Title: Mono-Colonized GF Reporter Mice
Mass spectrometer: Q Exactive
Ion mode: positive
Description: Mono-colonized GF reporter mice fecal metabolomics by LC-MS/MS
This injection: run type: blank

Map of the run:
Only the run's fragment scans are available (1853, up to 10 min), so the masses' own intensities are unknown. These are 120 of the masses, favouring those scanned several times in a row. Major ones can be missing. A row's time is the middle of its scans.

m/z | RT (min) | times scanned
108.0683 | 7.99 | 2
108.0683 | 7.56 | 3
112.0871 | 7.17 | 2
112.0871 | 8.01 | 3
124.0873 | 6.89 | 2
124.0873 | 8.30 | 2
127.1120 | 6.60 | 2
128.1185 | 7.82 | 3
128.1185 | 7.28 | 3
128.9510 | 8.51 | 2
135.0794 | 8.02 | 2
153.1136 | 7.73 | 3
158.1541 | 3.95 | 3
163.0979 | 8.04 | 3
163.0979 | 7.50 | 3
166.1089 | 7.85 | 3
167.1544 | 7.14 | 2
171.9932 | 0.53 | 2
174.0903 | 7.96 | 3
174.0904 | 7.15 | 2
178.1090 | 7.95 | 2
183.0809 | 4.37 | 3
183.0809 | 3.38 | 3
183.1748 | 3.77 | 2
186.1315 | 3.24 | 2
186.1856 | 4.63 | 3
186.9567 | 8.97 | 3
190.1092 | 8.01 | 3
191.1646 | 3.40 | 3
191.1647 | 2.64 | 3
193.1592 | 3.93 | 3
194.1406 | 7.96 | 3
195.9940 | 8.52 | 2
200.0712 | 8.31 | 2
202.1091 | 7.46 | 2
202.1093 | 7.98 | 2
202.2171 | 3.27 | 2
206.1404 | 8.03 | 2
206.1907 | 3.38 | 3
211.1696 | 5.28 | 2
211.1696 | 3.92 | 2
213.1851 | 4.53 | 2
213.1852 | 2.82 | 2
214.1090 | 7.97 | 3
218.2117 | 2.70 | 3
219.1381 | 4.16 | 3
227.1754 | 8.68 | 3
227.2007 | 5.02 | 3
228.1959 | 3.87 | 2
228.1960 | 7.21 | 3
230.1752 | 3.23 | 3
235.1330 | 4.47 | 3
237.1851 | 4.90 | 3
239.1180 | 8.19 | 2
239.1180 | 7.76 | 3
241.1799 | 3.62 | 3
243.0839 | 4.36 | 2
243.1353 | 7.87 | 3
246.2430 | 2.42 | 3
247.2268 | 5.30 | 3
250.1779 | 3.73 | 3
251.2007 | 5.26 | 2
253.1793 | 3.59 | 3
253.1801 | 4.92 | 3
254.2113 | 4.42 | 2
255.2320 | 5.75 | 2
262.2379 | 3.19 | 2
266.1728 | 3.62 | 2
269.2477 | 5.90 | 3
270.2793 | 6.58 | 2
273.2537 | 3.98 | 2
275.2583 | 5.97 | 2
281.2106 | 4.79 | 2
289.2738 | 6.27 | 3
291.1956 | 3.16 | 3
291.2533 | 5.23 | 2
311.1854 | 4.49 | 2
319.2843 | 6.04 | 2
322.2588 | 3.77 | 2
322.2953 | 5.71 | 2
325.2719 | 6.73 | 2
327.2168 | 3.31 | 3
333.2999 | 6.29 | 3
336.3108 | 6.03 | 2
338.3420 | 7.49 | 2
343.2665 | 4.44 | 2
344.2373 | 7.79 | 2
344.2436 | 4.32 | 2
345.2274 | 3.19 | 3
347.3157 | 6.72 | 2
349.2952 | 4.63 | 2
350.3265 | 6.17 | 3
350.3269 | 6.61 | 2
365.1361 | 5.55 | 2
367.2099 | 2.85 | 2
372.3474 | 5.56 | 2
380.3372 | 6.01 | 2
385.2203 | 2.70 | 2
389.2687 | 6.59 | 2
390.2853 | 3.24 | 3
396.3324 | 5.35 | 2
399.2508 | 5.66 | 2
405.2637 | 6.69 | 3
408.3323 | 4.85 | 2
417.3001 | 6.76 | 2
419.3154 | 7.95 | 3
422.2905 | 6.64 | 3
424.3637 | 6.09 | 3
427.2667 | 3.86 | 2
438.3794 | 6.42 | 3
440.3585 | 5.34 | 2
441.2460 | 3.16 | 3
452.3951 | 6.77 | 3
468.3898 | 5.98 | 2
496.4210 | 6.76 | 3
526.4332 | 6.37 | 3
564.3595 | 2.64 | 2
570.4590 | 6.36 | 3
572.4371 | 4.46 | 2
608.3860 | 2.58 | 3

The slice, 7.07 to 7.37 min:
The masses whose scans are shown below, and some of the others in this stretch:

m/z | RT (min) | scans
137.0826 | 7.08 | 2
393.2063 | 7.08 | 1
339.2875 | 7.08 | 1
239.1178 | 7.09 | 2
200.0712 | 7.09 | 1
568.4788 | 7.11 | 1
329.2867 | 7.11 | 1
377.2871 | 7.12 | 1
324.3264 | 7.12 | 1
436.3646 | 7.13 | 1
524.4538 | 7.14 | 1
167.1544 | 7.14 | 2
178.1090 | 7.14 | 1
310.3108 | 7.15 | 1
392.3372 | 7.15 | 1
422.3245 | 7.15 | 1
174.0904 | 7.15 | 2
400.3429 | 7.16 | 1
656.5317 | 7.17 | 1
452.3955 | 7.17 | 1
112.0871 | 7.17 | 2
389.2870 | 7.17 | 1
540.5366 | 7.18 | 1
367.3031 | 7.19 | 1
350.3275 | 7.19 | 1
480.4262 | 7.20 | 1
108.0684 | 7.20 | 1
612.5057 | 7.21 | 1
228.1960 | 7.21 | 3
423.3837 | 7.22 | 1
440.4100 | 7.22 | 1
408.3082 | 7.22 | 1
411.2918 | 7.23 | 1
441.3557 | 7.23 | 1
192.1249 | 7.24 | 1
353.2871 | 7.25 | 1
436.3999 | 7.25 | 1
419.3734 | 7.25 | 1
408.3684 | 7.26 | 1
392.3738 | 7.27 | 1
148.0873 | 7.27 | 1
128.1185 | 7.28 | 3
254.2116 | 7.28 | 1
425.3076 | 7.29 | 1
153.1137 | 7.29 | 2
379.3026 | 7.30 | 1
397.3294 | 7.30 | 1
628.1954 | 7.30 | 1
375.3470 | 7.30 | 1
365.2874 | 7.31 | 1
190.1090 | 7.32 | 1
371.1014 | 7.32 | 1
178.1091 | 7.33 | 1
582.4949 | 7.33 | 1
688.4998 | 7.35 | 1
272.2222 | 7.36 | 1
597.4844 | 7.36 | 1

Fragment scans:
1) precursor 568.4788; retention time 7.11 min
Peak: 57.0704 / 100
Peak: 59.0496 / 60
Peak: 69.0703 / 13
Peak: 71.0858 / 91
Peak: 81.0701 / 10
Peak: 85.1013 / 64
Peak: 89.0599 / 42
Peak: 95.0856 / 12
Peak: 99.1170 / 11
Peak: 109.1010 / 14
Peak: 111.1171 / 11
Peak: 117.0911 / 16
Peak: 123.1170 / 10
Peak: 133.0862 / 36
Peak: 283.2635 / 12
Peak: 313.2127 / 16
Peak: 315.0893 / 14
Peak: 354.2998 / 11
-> Tentatively CCCCCCCCCCCCOCC(C)OCC(C)OCC(C)OCC(C)OCCOCCOCCO or a related isomer (C30H62O8, [M+NH4]+). (p = 0.51). Likely class: Organooxygen compounds.
Ranked candidates for C30H62O8 [M+NH4]+: CCCCCCCCCCCCOCC(C)OCC(C)OCC(C)OCC(C)OCCOCCOCCO, p=0.21; CCCCCCCCCCCCCOCC(C)OCC(C)OCC(C)OCCOCCOCCOCCO, p=0.14; other, p=0.65
Fragment ions: m/z 283.2635 C18H35O2+; m/z 123.1170 C9H15+; m/z 117.0911 C6H13O2+; m/z 111.1171 C8H15+; m/z 109.1010 C8H13+; m/z 99.1170 C7H15+; m/z 95.0856 C7H11+; m/z 85.1013 C6H13+; m/z 81.0701 C6H9+; m/z 71.0858 C5H11+; m/z 69.0703 C5H9+; m/z 59.0496 C3H7O+; m/z 57.0704 C4H9+

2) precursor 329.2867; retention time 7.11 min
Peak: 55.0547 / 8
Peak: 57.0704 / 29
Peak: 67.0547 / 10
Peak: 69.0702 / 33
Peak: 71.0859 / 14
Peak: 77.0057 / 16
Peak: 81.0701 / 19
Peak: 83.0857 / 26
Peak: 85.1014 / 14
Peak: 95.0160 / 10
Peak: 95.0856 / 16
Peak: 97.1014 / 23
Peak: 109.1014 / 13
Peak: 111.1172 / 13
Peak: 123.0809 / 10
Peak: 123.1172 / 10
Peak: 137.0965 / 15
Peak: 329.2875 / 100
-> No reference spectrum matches. Formula: undetermined. Low-mass fragments fit 123.1172 C9H15+, 123.0809 C8H11O+, 111.1172 C8H15+, 109.1014 C8H13+, 97.1014 C7H13+, 95.0856 C7H11+, 85.1014 C6H13+, 83.0857 C6H11+, 81.0701 C6H9+, 71.0859 C5H11+, 69.0702 C5H9+, 67.0547 C5H7+, 57.0704 C4H9+, 55.0547 C4H7+.

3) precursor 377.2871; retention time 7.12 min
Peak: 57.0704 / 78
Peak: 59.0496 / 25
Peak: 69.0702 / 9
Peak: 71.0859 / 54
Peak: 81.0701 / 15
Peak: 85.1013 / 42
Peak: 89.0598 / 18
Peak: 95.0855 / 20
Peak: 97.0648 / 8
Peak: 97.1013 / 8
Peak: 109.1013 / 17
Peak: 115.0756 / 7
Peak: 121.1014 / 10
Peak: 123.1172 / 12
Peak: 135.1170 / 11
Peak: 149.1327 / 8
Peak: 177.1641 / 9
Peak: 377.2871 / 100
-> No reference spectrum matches. Formula: undetermined. Low-mass fragments fit 149.1327 C11H17+, 135.1170 C10H15+, 123.1172 C9H15+, 115.0756 C6H11O2+, 109.1013 C8H13+, 97.1013 C7H13+, 97.0648 C6H9O+, 95.0855 C7H11+, 89.0598 C4H9O2+, 85.1013 C6H13+, 81.0701 C6H9+, 71.0859 C5H11+, 69.0702 C5H9+, 59.0496 C3H7O+, 57.0704 C4H9+. Possible markers: 89.0598 (polyethylene glycol unit).

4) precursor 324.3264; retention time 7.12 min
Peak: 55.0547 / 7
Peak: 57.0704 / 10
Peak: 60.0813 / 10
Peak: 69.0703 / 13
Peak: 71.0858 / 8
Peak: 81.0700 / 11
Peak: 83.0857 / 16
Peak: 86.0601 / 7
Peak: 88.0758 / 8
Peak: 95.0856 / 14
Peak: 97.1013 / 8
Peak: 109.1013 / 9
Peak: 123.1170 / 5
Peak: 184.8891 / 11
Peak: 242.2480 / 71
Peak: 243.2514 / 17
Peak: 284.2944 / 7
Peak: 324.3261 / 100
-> Ion formula probably C21H42NO+. (p = 0.81).
Fragment ions: m/z 324.3261 C21H42NO+ (precursor); m/z 284.2944 C18H38NO+ loss of C3H4; m/z 242.2480 C15H32NO+ loss of C6H10; m/z 123.1170 C9H15+; m/z 109.1013 C8H13+; m/z 97.1013 C7H13+; m/z 95.0856 C7H11+; m/z 88.0758 C4H10NO+; m/z 86.0601 C4H8NO+; m/z 83.0857 C6H11+; m/z 81.0700 C6H9+; m/z 71.0858 C5H11+; m/z 69.0703 C5H9+; m/z 60.0813 C3H10N+; m/z 57.0704 C4H9+; m/z 55.0547 C4H7+

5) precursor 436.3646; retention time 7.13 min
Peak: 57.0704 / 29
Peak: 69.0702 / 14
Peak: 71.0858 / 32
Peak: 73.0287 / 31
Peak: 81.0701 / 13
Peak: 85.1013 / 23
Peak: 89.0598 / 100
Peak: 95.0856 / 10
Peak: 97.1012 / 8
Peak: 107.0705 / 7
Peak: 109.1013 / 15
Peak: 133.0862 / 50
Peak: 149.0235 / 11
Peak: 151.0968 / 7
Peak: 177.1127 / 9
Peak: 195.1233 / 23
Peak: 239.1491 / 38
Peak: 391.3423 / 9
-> Ion C23H50NO6+, likely [M+NH4]+ of C23H46O6; structure open. (p = 0.84). Likely class: Carboxylic acids and derivatives.
Ranked candidates for C23H46O6 [M+NH4]+: CCCCCCCCCCCCCCOCCOCCOCCOCCOC=O (in silico), p=0.21; other, p=0.79
Fragment ions: m/z 391.3423 C22H47O5+ loss of CH3NO; m/z 239.1491 C10H23O6+; m/z 195.1233 C8H19O5+; m/z 151.0968 C6H15O4+; m/z 109.1013 C8H13+; m/z 107.0705 C4H11O3+; m/z 97.1012 C7H13+; m/z 95.0856 C7H11+; m/z 85.1013 C6H13+; m/z 81.0701 C6H9+; m/z 73.0287 C3H5O2+; m/z 71.0858 C5H11+; m/z 69.0702 C5H9+; m/z 57.0704 C4H9+

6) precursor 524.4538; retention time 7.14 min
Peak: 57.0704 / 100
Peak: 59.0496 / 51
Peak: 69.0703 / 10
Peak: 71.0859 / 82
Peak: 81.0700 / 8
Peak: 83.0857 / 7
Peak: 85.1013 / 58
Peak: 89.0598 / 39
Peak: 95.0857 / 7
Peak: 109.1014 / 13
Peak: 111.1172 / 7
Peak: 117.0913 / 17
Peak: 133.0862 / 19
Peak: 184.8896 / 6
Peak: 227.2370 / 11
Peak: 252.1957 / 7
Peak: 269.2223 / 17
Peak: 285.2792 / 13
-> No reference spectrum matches. Formula: undetermined. Low-mass fragments fit 133.0862 C6H13O3+, 117.0913 C6H13O2+, 111.1172 C8H15+, 109.1014 C8H13+, 95.0857 C7H11+, 89.0598 C4H9O2+, 85.1013 C6H13+, 83.0857 C6H11+, 81.0700 C6H9+, 71.0859 C5H11+, 69.0703 C5H9+, 59.0496 C3H7O+, 57.0704 C4H9+. Possible markers: 133.0862 (polyethylene glycol unit), 89.0598 (polyethylene glycol unit).

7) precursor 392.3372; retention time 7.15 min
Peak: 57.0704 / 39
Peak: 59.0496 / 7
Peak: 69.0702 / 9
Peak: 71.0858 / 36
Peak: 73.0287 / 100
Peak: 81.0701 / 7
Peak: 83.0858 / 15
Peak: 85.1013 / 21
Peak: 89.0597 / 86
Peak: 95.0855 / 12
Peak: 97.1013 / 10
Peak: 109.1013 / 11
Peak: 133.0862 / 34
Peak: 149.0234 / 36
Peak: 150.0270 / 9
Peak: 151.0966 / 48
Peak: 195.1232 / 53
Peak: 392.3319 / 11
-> Ion C21H46NO5+, likely [M+NH4]+ of C21H42O5; structure open. (p = 0.74).
Ranked candidates for C21H42O5 [M+NH4]+: CCCCCCCCCCCCCCOCCOCCOCCOC=O (in silico), p=0.19; other, p=0.81
Fragment ions: m/z 195.1232 C8H19O5+; m/z 151.0966 C6H15O4+; m/z 109.1013 C8H13+; m/z 97.1013 C7H13+; m/z 95.0855 C7H11+; m/z 85.1013 C6H13+; m/z 83.0858 C6H11+; m/z 81.0701 C6H9+; m/z 73.0287 C3H5O2+; m/z 71.0858 C5H11+; m/z 69.0702 C5H9+; m/z 59.0496 C3H7O+; m/z 57.0704 C4H9+

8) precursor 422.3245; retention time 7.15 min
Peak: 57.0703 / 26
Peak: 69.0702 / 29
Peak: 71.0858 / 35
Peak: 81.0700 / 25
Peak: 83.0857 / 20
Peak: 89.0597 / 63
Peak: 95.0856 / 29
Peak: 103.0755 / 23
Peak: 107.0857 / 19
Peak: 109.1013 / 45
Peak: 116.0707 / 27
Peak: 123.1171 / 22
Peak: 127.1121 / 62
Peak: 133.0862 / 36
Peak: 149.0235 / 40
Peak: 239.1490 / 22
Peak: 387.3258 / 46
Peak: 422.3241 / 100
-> Ion C23H45NNaO4+, likely [M+Na]+ of C23H45NO4; structure open. This ion alone may not settle the call. (p = 0.71).
Fragment ions: m/z 422.3241 C23H45NNaO4+ (precursor); m/z 127.1121 C8H15O+; m/z 123.1171 C9H15+; m/z 116.0707 C5H10NO2+; m/z 109.1013 C8H13+; m/z 107.0857 C8H11+; m/z 103.0755 C5H11O2+; m/z 95.0856 C7H11+; m/z 83.0857 C6H11+; m/z 81.0700 C6H9+; m/z 71.0858 C5H11+; m/z 69.0702 C5H9+; m/z 57.0703 C4H9+

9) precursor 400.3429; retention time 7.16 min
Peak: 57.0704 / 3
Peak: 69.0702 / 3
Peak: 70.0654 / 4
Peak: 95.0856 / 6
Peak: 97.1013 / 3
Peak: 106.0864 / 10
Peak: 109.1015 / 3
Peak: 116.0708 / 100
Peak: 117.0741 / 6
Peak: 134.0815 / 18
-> Appears at about the same time as scan 8, and together they fit one molecule, C23H45NO4, as [M+Na]+ there and [M+H]+ here. That would make the ion C23H46NO4+.
Fragment ions: m/z 134.0815 C5H12NO3+; m/z 116.0708 C5H10NO2+; m/z 109.1015 C8H13+; m/z 97.1013 C7H13+; m/z 95.0856 C7H11+; m/z 69.0702 C5H9+; m/z 57.0704 C4H9+

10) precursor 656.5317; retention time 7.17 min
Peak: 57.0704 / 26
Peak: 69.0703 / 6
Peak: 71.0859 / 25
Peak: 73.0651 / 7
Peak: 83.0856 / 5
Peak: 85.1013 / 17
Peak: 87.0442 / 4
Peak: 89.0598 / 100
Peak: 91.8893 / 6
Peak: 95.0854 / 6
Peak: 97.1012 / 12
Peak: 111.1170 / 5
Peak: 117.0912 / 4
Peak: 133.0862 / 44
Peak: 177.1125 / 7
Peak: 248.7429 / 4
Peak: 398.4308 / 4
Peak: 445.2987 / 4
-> Likely CCCCCCCCCCCCCCCCOCCOCCOCCOCCOCCOCCOCCOCCOCCO or a close isomer (C34H70O10, [M+NH4]+). (p = 0.70).
Fragment ions: m/z 117.0912 C6H13O2+; m/z 111.1170 C8H15+; m/z 97.1012 C7H13+; m/z 95.0854 C7H11+; m/z 87.0442 C4H7O2+; m/z 85.1013 C6H13+; m/z 83.0856 C6H11+; m/z 73.0651 C4H9O+; m/z 71.0859 C5H11+; m/z 69.0703 C5H9+; m/z 57.0704 C4H9+

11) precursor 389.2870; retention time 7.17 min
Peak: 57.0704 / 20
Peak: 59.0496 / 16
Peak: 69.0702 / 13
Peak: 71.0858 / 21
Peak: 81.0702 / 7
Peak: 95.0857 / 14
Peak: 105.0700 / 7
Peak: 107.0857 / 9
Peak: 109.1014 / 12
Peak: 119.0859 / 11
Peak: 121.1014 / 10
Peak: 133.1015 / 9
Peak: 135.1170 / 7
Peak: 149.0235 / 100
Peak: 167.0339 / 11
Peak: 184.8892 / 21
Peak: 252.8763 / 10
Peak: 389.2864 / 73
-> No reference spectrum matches. Formula: undetermined. Low-mass fragments fit 135.1170 C10H15+, 133.1015 C10H13+, 119.0859 C9H11+, 109.1014 C8H13+, 107.0857 C8H11+, 105.0700 C8H9+, 95.0857 C7H11+, 81.0702 C6H9+, 71.0858 C5H11+, 69.0702 C5H9+, 59.0496 C3H7O+, 57.0704 C4H9+.

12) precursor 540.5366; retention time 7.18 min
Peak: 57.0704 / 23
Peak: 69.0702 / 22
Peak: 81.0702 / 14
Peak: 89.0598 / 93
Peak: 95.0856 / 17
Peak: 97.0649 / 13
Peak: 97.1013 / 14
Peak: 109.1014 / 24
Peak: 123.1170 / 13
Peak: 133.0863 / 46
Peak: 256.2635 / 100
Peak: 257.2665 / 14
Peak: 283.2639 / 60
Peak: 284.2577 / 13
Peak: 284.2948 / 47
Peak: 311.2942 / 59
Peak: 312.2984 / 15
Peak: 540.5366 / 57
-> Ion formula probably C34H70NO3+. (p = 0.86).
Fragment ions: m/z 540.5366 C34H70NO3+ (precursor); m/z 311.2942 C20H39O2+; m/z 284.2948 C18H38NO+; m/z 283.2639 C18H35O2+; m/z 256.2635 C16H34NO+; m/z 123.1170 C9H15+; m/z 109.1014 C8H13+; m/z 97.1013 C7H13+; m/z 97.0649 C6H9O+; m/z 95.0856 C7H11+; m/z 81.0702 C6H9+; m/z 69.0702 C5H9+; m/z 57.0704 C4H9+

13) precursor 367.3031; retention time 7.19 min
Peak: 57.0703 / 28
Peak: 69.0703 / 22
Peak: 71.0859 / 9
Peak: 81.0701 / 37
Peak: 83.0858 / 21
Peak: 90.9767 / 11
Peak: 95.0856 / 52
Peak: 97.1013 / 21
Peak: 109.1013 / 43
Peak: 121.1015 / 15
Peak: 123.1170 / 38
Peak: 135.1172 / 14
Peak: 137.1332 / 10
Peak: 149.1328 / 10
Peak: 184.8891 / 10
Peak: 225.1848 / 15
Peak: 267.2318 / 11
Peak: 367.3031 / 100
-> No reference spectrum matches. Formula: undetermined. Low-mass fragments fit 149.1328 C11H17+, 137.1332 C10H17+, 135.1172 C10H15+, 123.1170 C9H15+, 109.1013 C8H13+, 97.1013 C7H13+, 95.0856 C7H11+, 83.0858 C6H11+, 81.0701 C6H9+, 71.0859 C5H11+, 69.0703 C5H9+, 57.0703 C4H9+.

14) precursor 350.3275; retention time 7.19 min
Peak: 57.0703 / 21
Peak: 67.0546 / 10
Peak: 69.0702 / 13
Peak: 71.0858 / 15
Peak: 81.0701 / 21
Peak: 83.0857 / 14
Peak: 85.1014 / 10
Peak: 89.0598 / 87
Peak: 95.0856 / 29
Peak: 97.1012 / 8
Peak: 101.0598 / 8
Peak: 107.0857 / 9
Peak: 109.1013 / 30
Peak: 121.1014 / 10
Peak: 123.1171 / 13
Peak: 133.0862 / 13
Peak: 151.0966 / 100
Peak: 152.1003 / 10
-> Tentatively 2-[2-(2-tridecoxyethoxy)ethoxy]ethanol, CCCCCCCCCCCCCOCCOCCOCCO or a related isomer (C19H40O4, [M+NH4]+). (p = 0.51).
Ranked candidates for C19H40O4 [M+NH4]+: 2-[2-(2-tridecoxyethoxy)ethoxy]ethanol, CCCCCCCCCCCCCOCCOCCOCCO, p=0.38; 2-[2-(2-tridecan-2-yloxyethoxy)ethoxy]ethanol, CCCCCCCCCCCC(C)OCCOCCOCCO, p=0.05; 2-[2-[2-(11-methyldodecoxy)ethoxy]ethoxy]ethanol, CC(C)CCCCCCCCCCOCCOCCOCCO, p=0.04; other, p=0.53
Fragment ions: m/z 151.0966 C6H15O4+; m/z 123.1171 C9H15+; m/z 109.1013 C8H13+; m/z 107.0857 C8H11+; m/z 101.0598 C5H9O2+; m/z 97.1012 C7H13+; m/z 95.0856 C7H11+; m/z 85.1014 C6H13+; m/z 83.0857 C6H11+; m/z 81.0701 C6H9+; m/z 71.0858 C5H11+; m/z 69.0702 C5H9+; m/z 67.0546 C5H7+; m/z 57.0703 C4H9+

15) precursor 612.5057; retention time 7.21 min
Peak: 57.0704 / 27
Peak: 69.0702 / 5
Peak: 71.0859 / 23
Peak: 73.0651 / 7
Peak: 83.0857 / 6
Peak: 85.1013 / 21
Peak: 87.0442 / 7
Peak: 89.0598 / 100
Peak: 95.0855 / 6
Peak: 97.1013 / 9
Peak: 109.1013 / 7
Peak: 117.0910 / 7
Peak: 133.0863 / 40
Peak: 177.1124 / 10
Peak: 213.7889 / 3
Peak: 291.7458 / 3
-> Tentatively CCCCCCCCCCCCOCCOCCOCCOCCOCCOCCOCCOCCOCCCC or a related isomer (C32H66O9, [M+NH4]+). (p = 0.63). Likely class: Organooxygen compounds.
Fragment ions: m/z 117.0910 C6H13O2+; m/z 109.1013 C8H13+; m/z 97.1013 C7H13+; m/z 95.0855 C7H11+; m/z 87.0442 C4H7O2+; m/z 85.1013 C6H13+; m/z 83.0857 C6H11+; m/z 73.0651 C4H9O+; m/z 71.0859 C5H11+; m/z 69.0702 C5H9+; m/z 57.0704 C4H9+

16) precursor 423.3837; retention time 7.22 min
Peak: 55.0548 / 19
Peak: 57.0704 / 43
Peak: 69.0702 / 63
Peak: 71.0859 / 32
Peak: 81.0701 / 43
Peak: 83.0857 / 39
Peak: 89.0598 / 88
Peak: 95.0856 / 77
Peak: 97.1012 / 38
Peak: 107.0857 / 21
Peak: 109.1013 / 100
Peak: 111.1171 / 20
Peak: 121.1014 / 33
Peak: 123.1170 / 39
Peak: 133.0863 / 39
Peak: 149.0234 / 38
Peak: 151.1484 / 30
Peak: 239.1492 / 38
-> Ion C27H51O3+, likely [M+H]+ of C27H50O3; structure open. (p = 0.87).
Fragment ions: m/z 151.1484 C11H19+; m/z 123.1170 C9H15+; m/z 111.1171 C8H15+; m/z 109.1013 C8H13+; m/z 107.0857 C8H11+; m/z 97.1012 C7H13+; m/z 95.0856 C7H11+; m/z 83.0857 C6H11+; m/z 81.0701 C6H9+; m/z 71.0859 C5H11+; m/z 69.0702 C5H9+; m/z 57.0704 C4H9+; m/z 55.0548 C4H7+

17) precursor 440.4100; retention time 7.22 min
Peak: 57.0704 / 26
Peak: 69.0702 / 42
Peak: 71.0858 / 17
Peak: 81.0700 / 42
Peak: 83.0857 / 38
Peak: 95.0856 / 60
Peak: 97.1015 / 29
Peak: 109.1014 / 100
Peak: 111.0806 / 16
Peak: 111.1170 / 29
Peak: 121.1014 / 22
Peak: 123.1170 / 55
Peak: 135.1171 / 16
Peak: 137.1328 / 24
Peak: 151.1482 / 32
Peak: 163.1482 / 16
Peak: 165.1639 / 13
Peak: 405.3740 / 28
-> Elutes with scan 16, and together they fit one molecule, C27H50O3, as [M+H]+ there and [M+NH4]+ here. That would make the ion C27H54NO3+.
Fragment ions: m/z 405.3740 C27H49O2+ loss of H2O + NH3; m/z 165.1639 C12H21+; m/z 163.1482 C12H19+; m/z 151.1482 C11H19+; m/z 137.1328 C10H17+; m/z 135.1171 C10H15+; m/z 123.1170 C9H15+; m/z 111.1170 C8H15+; m/z 111.0806 C7H11O+; m/z 109.1014 C8H13+; m/z 97.1015 C7H13+; m/z 95.0856 C7H11+; m/z 83.0857 C6H11+; m/z 81.0700 C6H9+; m/z 71.0858 C5H11+; m/z 69.0702 C5H9+; m/z 57.0704 C4H9+

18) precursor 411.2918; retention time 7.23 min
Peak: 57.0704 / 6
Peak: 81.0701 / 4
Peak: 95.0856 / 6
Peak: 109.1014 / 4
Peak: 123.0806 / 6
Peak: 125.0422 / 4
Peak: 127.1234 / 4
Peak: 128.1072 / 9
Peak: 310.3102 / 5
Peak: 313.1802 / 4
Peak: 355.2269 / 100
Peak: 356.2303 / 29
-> Ion formula probably C27H39O3+. (p = 0.70).
Fragment ions: m/z 355.2269 C23H31O3+ loss of C4H8; m/z 313.1802 C20H25O3+ loss of C7H14; m/z 123.0806 C8H11O+; m/z 95.0856 C7H11+; m/z 57.0704 C4H9+

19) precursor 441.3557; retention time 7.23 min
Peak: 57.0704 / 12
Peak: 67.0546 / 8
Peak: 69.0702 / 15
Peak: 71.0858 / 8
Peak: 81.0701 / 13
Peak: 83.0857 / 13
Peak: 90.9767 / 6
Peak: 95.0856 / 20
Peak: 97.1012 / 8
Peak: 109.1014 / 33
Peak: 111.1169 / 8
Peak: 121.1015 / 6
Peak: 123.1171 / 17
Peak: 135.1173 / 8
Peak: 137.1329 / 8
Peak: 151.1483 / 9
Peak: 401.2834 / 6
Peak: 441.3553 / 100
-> Tentatively CCCCCCCCCCCCOCC(C)OCC(C)OCC(C)OCC(C)O or a related isomer (C24H50O5, [M+Na]+). (p = 0.51). Likely class: Organooxygen compounds. This ion alone may not settle the call.
Fragment ions: m/z 441.3553 C24H50NaO5+ (precursor); m/z 151.1483 C11H19+; m/z 137.1329 C10H17+; m/z 135.1173 C10H15+; m/z 123.1171 C9H15+; m/z 111.1169 C8H15+; m/z 109.1014 C8H13+; m/z 97.1012 C7H13+; m/z 95.0856 C7H11+; m/z 83.0857 C6H11+; m/z 81.0701 C6H9+; m/z 71.0858 C5H11+; m/z 69.0702 C5H9+; m/z 67.0546 C5H7+; m/z 57.0704 C4H9+

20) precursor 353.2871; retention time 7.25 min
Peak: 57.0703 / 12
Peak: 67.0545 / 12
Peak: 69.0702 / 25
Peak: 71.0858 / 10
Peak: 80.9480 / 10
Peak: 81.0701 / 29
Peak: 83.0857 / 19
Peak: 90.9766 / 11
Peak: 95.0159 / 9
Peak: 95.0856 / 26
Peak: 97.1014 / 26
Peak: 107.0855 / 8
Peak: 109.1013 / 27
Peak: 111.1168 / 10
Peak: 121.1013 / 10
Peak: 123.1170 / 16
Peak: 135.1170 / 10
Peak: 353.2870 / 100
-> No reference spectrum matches. Formula candidates: C22H41OS+, score 0.25. Low-mass fragments fit 135.1170 C10H15+, 123.1170 C9H15+, 111.1168 C8H15+, 109.1013 C8H13+, 107.0855 C8H11+, 97.1014 C7H13+, 95.0856 C7H11+, 83.0857 C6H11+, 81.0701 C6H9+, 71.0858 C5H11+, 69.0702 C5H9+, 67.0545 C5H7+, 57.0703 C4H9+.

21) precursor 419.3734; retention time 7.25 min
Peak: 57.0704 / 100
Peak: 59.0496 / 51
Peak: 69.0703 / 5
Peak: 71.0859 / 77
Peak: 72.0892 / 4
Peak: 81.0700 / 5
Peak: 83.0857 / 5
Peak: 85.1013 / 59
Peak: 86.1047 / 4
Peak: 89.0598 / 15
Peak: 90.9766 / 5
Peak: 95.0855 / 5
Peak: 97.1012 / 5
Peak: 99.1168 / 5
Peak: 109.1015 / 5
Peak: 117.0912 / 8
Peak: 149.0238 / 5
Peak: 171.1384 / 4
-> Elutes with scan 19, and together they fit one molecule, C24H50O5, as [M+Na]+ there and [M+H]+ here. Tentatively CCCCCCCCCCCCOCC(C)OCC(C)OCC(C)OCC(C)O or a related isomer (C24H50O5, [M+H]+). (p = 0.53).
Fragment ions: m/z 171.1384 C10H19O2+; m/z 117.0912 C6H13O2+; m/z 109.1015 C8H13+; m/z 99.1168 C7H15+; m/z 97.1012 C7H13+; m/z 95.0855 C7H11+; m/z 85.1013 C6H13+; m/z 83.0857 C6H11+; m/z 81.0700 C6H9+; m/z 71.0859 C5H11+; m/z 69.0703 C5H9+; m/z 59.0496 C3H7O+; m/z 57.0704 C4H9+

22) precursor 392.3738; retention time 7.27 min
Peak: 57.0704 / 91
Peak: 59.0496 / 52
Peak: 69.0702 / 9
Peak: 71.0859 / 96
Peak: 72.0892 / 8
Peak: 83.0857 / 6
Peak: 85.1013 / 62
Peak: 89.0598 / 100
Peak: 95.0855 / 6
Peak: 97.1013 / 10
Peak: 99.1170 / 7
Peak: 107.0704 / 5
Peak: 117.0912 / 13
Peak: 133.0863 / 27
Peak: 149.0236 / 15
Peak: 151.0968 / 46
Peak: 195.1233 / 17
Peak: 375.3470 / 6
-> Tentatively 1-[2-[2-(2-butoxyethoxy)ethoxy]ethoxy]dodecane, CCCCCCCCCCCCOCCOCCOCCOCCCC or a related isomer (C22H46O4, [M+NH4]+). (p = 0.62). Likely class: Organooxygen compounds.
Fragment ions: m/z 375.3470 C22H47O4+ loss of NH3; m/z 151.0968 C6H15O4+; m/z 117.0912 C6H13O2+; m/z 107.0704 C4H11O3+; m/z 99.1170 C7H15+; m/z 97.1013 C7H13+; m/z 95.0855 C7H11+; m/z 85.1013 C6H13+; m/z 83.0857 C6H11+; m/z 71.0859 C5H11+; m/z 69.0702 C5H9+; m/z 59.0496 C3H7O+; m/z 57.0704 C4H9+

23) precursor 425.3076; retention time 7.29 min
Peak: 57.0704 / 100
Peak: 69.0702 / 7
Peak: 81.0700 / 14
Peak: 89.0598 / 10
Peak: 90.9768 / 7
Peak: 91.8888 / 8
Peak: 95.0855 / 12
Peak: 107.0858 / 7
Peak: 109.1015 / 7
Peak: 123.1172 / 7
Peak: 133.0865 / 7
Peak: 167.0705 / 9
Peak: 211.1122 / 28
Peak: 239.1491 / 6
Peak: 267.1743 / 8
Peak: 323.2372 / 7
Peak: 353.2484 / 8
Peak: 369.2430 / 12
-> Ion C28H41O3+, likely [M+H]+ of C28H40O3; structure open. (p = 0.80).
Fragment ions: m/z 369.2430 C24H33O3+ loss of C4H8; m/z 353.2484 C24H33O2+ loss of C4H8O; m/z 323.2372 C23H31O+; m/z 267.1743 C19H23O+; m/z 211.1122 C15H15O+; m/z 167.0705 C9H11O3+; m/z 123.1172 C9H15+; m/z 109.1015 C8H13+; m/z 107.0858 C8H11+; m/z 95.0855 C7H11+; m/z 81.0700 C6H9+; m/z 69.0702 C5H9+; m/z 57.0704 C4H9+

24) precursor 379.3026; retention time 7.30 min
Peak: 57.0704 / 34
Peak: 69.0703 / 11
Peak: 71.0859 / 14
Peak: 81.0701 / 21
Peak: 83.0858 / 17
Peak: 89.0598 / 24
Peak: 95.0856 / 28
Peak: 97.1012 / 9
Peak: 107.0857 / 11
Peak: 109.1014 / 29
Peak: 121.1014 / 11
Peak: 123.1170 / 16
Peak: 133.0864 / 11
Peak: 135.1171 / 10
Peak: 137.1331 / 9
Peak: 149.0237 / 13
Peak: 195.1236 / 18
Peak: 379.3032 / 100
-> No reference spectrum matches. Formula: undetermined. Low-mass fragments fit 137.1331 C10H17+, 135.1171 C10H15+, 133.0864 C6H13O3+, 123.1170 C9H15+, 109.1014 C8H13+, 107.0857 C8H11+, 97.1012 C7H13+, 95.0856 C7H11+, 89.0598 C4H9O2+, 83.0858 C6H11+, 81.0701 C6H9+, 71.0859 C5H11+, 69.0703 C5H9+, 57.0704 C4H9+. Possible markers: 133.0864 (polyethylene glycol unit), 89.0598 (polyethylene glycol unit).

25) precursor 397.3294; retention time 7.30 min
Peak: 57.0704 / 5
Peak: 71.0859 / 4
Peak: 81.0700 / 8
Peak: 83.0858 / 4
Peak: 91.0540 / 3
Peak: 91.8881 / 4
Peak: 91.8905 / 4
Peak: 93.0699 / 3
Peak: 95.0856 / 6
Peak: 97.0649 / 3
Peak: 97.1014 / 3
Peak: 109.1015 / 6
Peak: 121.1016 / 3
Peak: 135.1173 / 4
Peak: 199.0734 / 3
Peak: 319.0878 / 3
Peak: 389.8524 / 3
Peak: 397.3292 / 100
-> Appears at about the same time as scan 22, and together they fit one molecule, C22H46O4, as [M+NH4]+ there and [M+Na]+ here. The ion is then C22H46NaO4+.
Fragment ions: m/z 397.3292 C22H46NaO4+ (precursor); m/z 135.1173 C10H15+; m/z 109.1015 C8H13+; m/z 97.1014 C7H13+; m/z 97.0649 C6H9O+; m/z 95.0856 C7H11+; m/z 93.0699 C7H9+; m/z 91.0540 C7H7+; m/z 83.0858 C6H11+; m/z 81.0700 C6H9+; m/z 71.0859 C5H11+; m/z 57.0704 C4H9+

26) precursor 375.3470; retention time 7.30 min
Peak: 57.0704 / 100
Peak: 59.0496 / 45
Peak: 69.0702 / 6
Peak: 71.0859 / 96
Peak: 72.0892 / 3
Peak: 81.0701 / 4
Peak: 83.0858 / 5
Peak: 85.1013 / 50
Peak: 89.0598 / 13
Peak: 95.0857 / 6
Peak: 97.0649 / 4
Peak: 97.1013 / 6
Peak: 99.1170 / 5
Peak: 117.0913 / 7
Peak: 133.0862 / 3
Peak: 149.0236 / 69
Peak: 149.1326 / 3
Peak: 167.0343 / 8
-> Appears at about the same time as scan 22, and the two masses fit one molecule, C22H46O4, as [M+NH4]+ there and [M+H]+ here. That would make the ion C22H47O4+.
Ranked candidates for C22H46O4 [M+H]+: 2-[2-[2-(11-methyldodecoxy)propoxy]propoxy]propan-1-ol, CC(C)CCCCCCCCCCOC(C)COC(C)COC(C)CO, p=0.09; CCCCCCCCCCCCCOCC(C)OCC(C)OCC(C)O (in silico), p=0.07; other, p=0.84
Fragment ions: m/z 117.0913 C6H13O2+; m/z 99.1170 C7H15+; m/z 97.1013 C7H13+; m/z 97.0649 C6H9O+; m/z 95.0857 C7H11+; m/z 85.1013 C6H13+; m/z 83.0858 C6H11+; m/z 81.0701 C6H9+; m/z 71.0859 C5H11+; m/z 69.0702 C5H9+; m/z 59.0496 C3H7O+; m/z 57.0704 C4H9+

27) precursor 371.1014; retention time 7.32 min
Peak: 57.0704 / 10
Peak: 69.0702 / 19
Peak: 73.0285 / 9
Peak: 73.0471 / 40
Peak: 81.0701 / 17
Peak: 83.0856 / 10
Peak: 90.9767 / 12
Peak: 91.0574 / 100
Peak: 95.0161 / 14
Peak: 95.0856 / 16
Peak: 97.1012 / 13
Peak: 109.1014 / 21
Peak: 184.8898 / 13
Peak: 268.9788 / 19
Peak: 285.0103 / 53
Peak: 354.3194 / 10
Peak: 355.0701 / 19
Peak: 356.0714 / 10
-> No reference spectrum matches. Formula: undetermined. Low-mass fragments fit 109.1014 C8H13+, 97.1012 C7H13+, 95.0856 C7H11+, 83.0856 C6H11+, 81.0701 C6H9+, 73.0285 C3H5O2+, 69.0702 C5H9+, 57.0704 C4H9+.

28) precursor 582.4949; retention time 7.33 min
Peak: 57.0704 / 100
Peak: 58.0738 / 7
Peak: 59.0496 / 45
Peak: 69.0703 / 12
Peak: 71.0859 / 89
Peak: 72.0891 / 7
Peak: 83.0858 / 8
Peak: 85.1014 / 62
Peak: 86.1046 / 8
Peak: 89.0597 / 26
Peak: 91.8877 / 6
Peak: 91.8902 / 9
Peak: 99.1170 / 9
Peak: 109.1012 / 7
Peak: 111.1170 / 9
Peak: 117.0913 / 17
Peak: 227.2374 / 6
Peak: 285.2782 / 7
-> Ion C31H68NO8+, likely [M+NH4]+ of C31H64O8; structure open. (p = 0.93). Likely class: Organooxygen compounds.
Ranked candidates for C31H64O8 [M+NH4]+: CCCCCCCCCCOCC(C)OCC(C)OCC(C)OCC(C)OCC(C)OCC(C)OCC(C)O (in silico), p=0.11; CCCCCCCCCCCCOCC(C)OCC(C)OCC(C)OCC(C)OCC(C)OCCOCCO, p=0.06; CCCCCCCCCCCCCOCC(C)OCC(C)OCC(C)OCC(C)OCCOCCOCCO, p=0.05; other, p=0.78
Fragment ions: m/z 227.2374 C15H31O+; m/z 117.0913 C6H13O2+; m/z 111.1170 C8H15+; m/z 109.1012 C8H13+; m/z 99.1170 C7H15+; m/z 85.1014 C6H13+; m/z 83.0858 C6H11+; m/z 71.0859 C5H11+; m/z 69.0703 C5H9+; m/z 59.0496 C3H7O+; m/z 57.0704 C4H9+

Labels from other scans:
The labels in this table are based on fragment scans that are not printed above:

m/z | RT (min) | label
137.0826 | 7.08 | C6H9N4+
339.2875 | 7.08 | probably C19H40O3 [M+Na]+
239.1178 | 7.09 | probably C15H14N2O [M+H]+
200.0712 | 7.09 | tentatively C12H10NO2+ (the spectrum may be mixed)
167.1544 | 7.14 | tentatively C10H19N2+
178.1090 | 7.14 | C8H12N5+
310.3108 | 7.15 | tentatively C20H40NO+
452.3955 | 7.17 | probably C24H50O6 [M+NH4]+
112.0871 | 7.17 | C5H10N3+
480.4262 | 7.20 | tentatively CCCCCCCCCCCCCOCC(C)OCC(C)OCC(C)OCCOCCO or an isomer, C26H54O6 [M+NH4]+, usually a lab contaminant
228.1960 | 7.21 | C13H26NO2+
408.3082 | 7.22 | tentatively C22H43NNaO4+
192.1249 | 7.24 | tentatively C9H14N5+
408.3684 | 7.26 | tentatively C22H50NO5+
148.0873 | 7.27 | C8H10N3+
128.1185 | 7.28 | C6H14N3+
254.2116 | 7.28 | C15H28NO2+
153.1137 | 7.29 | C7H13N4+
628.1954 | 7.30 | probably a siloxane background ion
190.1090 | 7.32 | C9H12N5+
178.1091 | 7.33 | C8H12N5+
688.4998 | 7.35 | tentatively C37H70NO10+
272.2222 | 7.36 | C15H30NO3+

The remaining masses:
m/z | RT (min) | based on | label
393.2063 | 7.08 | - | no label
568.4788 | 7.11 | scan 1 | tentatively CCCCCCCCCCCCOCC(C)OCC(C)OCC(C)OCC(C)OCCOCCOCCO or an isomer, C30H62O8 [M+NH4]+, usually a lab contaminant
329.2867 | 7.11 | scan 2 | no label
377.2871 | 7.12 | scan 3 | no label
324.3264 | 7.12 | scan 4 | tentatively C21H42NO+
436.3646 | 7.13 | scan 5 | probably C23H46O6 [M+NH4]+
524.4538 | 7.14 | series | probably a PEG-type polymer or detergent, in a series with steps of C2H4O
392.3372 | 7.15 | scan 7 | probably C21H42O5 [M+NH4]+
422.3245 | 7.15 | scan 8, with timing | probably [M+Na]+ of the molecule that gives 400.3429 (C23H45NO4)
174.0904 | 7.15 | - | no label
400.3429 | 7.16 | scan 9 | probably C23H45NO4 [M+H]+
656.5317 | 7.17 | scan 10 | likely CCCCCCCCCCCCCCCCOCCOCCOCCOCCOCCOCCOCCOCCOCCO or an isomer, C34H70O10 [M+NH4]+, usually a lab contaminant
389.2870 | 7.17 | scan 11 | no label
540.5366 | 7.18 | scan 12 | tentatively C34H70NO3+
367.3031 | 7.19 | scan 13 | no label
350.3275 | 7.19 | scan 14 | tentatively 2-[2-(2-tridecoxyethoxy)ethoxy]ethanol or an isomer, C19H40O4 [M+NH4]+, usually a lab contaminant
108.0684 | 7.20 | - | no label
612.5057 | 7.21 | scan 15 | tentatively CCCCCCCCCCCCOCCOCCOCCOCCOCCOCCOCCOCCOCCCC or an isomer, C32H66O9 [M+NH4]+, usually a lab contaminant
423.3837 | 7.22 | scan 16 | probably C27H50O3 [M+H]+
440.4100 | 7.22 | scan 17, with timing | probably [M+NH4]+ of the molecule that gives 423.3837 (C27H50O3)
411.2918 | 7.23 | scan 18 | tentatively C27H39O3+
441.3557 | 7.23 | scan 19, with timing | probably [M+Na]+ of the molecule that gives 419.3734 (tentatively CCCCCCCCCCCCOCC(C)OCC(C)OCC(C)OCC(C)O or an isomer), usually a lab contaminant
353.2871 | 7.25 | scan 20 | no label
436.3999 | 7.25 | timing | probably [M+NH4]+ of the molecule that gives 419.3734 (tentatively CCCCCCCCCCCCOCC(C)OCC(C)OCC(C)OCC(C)O or an isomer), usually a lab contaminant
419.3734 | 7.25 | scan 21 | tentatively CCCCCCCCCCCCOCC(C)OCC(C)OCC(C)OCC(C)O or an isomer, C24H50O5 [M+H]+, usually a lab contaminant
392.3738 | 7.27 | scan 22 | tentatively 1-[2-[2-(2-butoxyethoxy)ethoxy]ethoxy]dodecane or an isomer, C22H46O4 [M+NH4]+, usually a lab contaminant
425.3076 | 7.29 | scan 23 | probably C28H40O3 [M+H]+
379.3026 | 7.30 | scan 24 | no label
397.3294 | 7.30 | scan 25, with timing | probably [M+Na]+ of the molecule that gives 392.3738 (C22H46O4), usually a lab contaminant
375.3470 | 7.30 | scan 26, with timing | probably [M+H]+ of the molecule that gives 392.3738 (C22H46O4), usually a lab contaminant
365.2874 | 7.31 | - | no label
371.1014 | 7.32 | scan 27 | no label
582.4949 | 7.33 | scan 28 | probably C31H64O8 [M+NH4]+, in a PEG-type series, so probably a contaminant
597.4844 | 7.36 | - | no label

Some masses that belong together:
- At 7.16 min, 2 masses probably come from one molecule, C23H45NO4: 400.3429 [M+H]+ and 422.3245 [M+Na]+.
- At 7.22 min, 2 masses probably come from one molecule, C27H50O3: 423.3837 [M+H]+ and 440.4100 [M+NH4]+.
- At 7.25 min, 3 masses probably come from one molecule, tentatively CCCCCCCCCCCCOCC(C)OCC(C)OCC(C)OCC(C)O or an isomer (C24H50O5), usually a lab contaminant: 419.3734 [M+H]+, 441.3557 [M+Na]+ and 436.3999 [M+NH4]+.
- At 7.27 min, 3 masses probably come from one molecule, tentatively 1-[2-[2-(2-butoxyethoxy)ethoxy]ethoxy]dodecane or an isomer (C22H46O4), usually a lab contaminant: 392.3738 [M+NH4]+, 375.3470 [M+H]+ and 397.3294 [M+Na]+.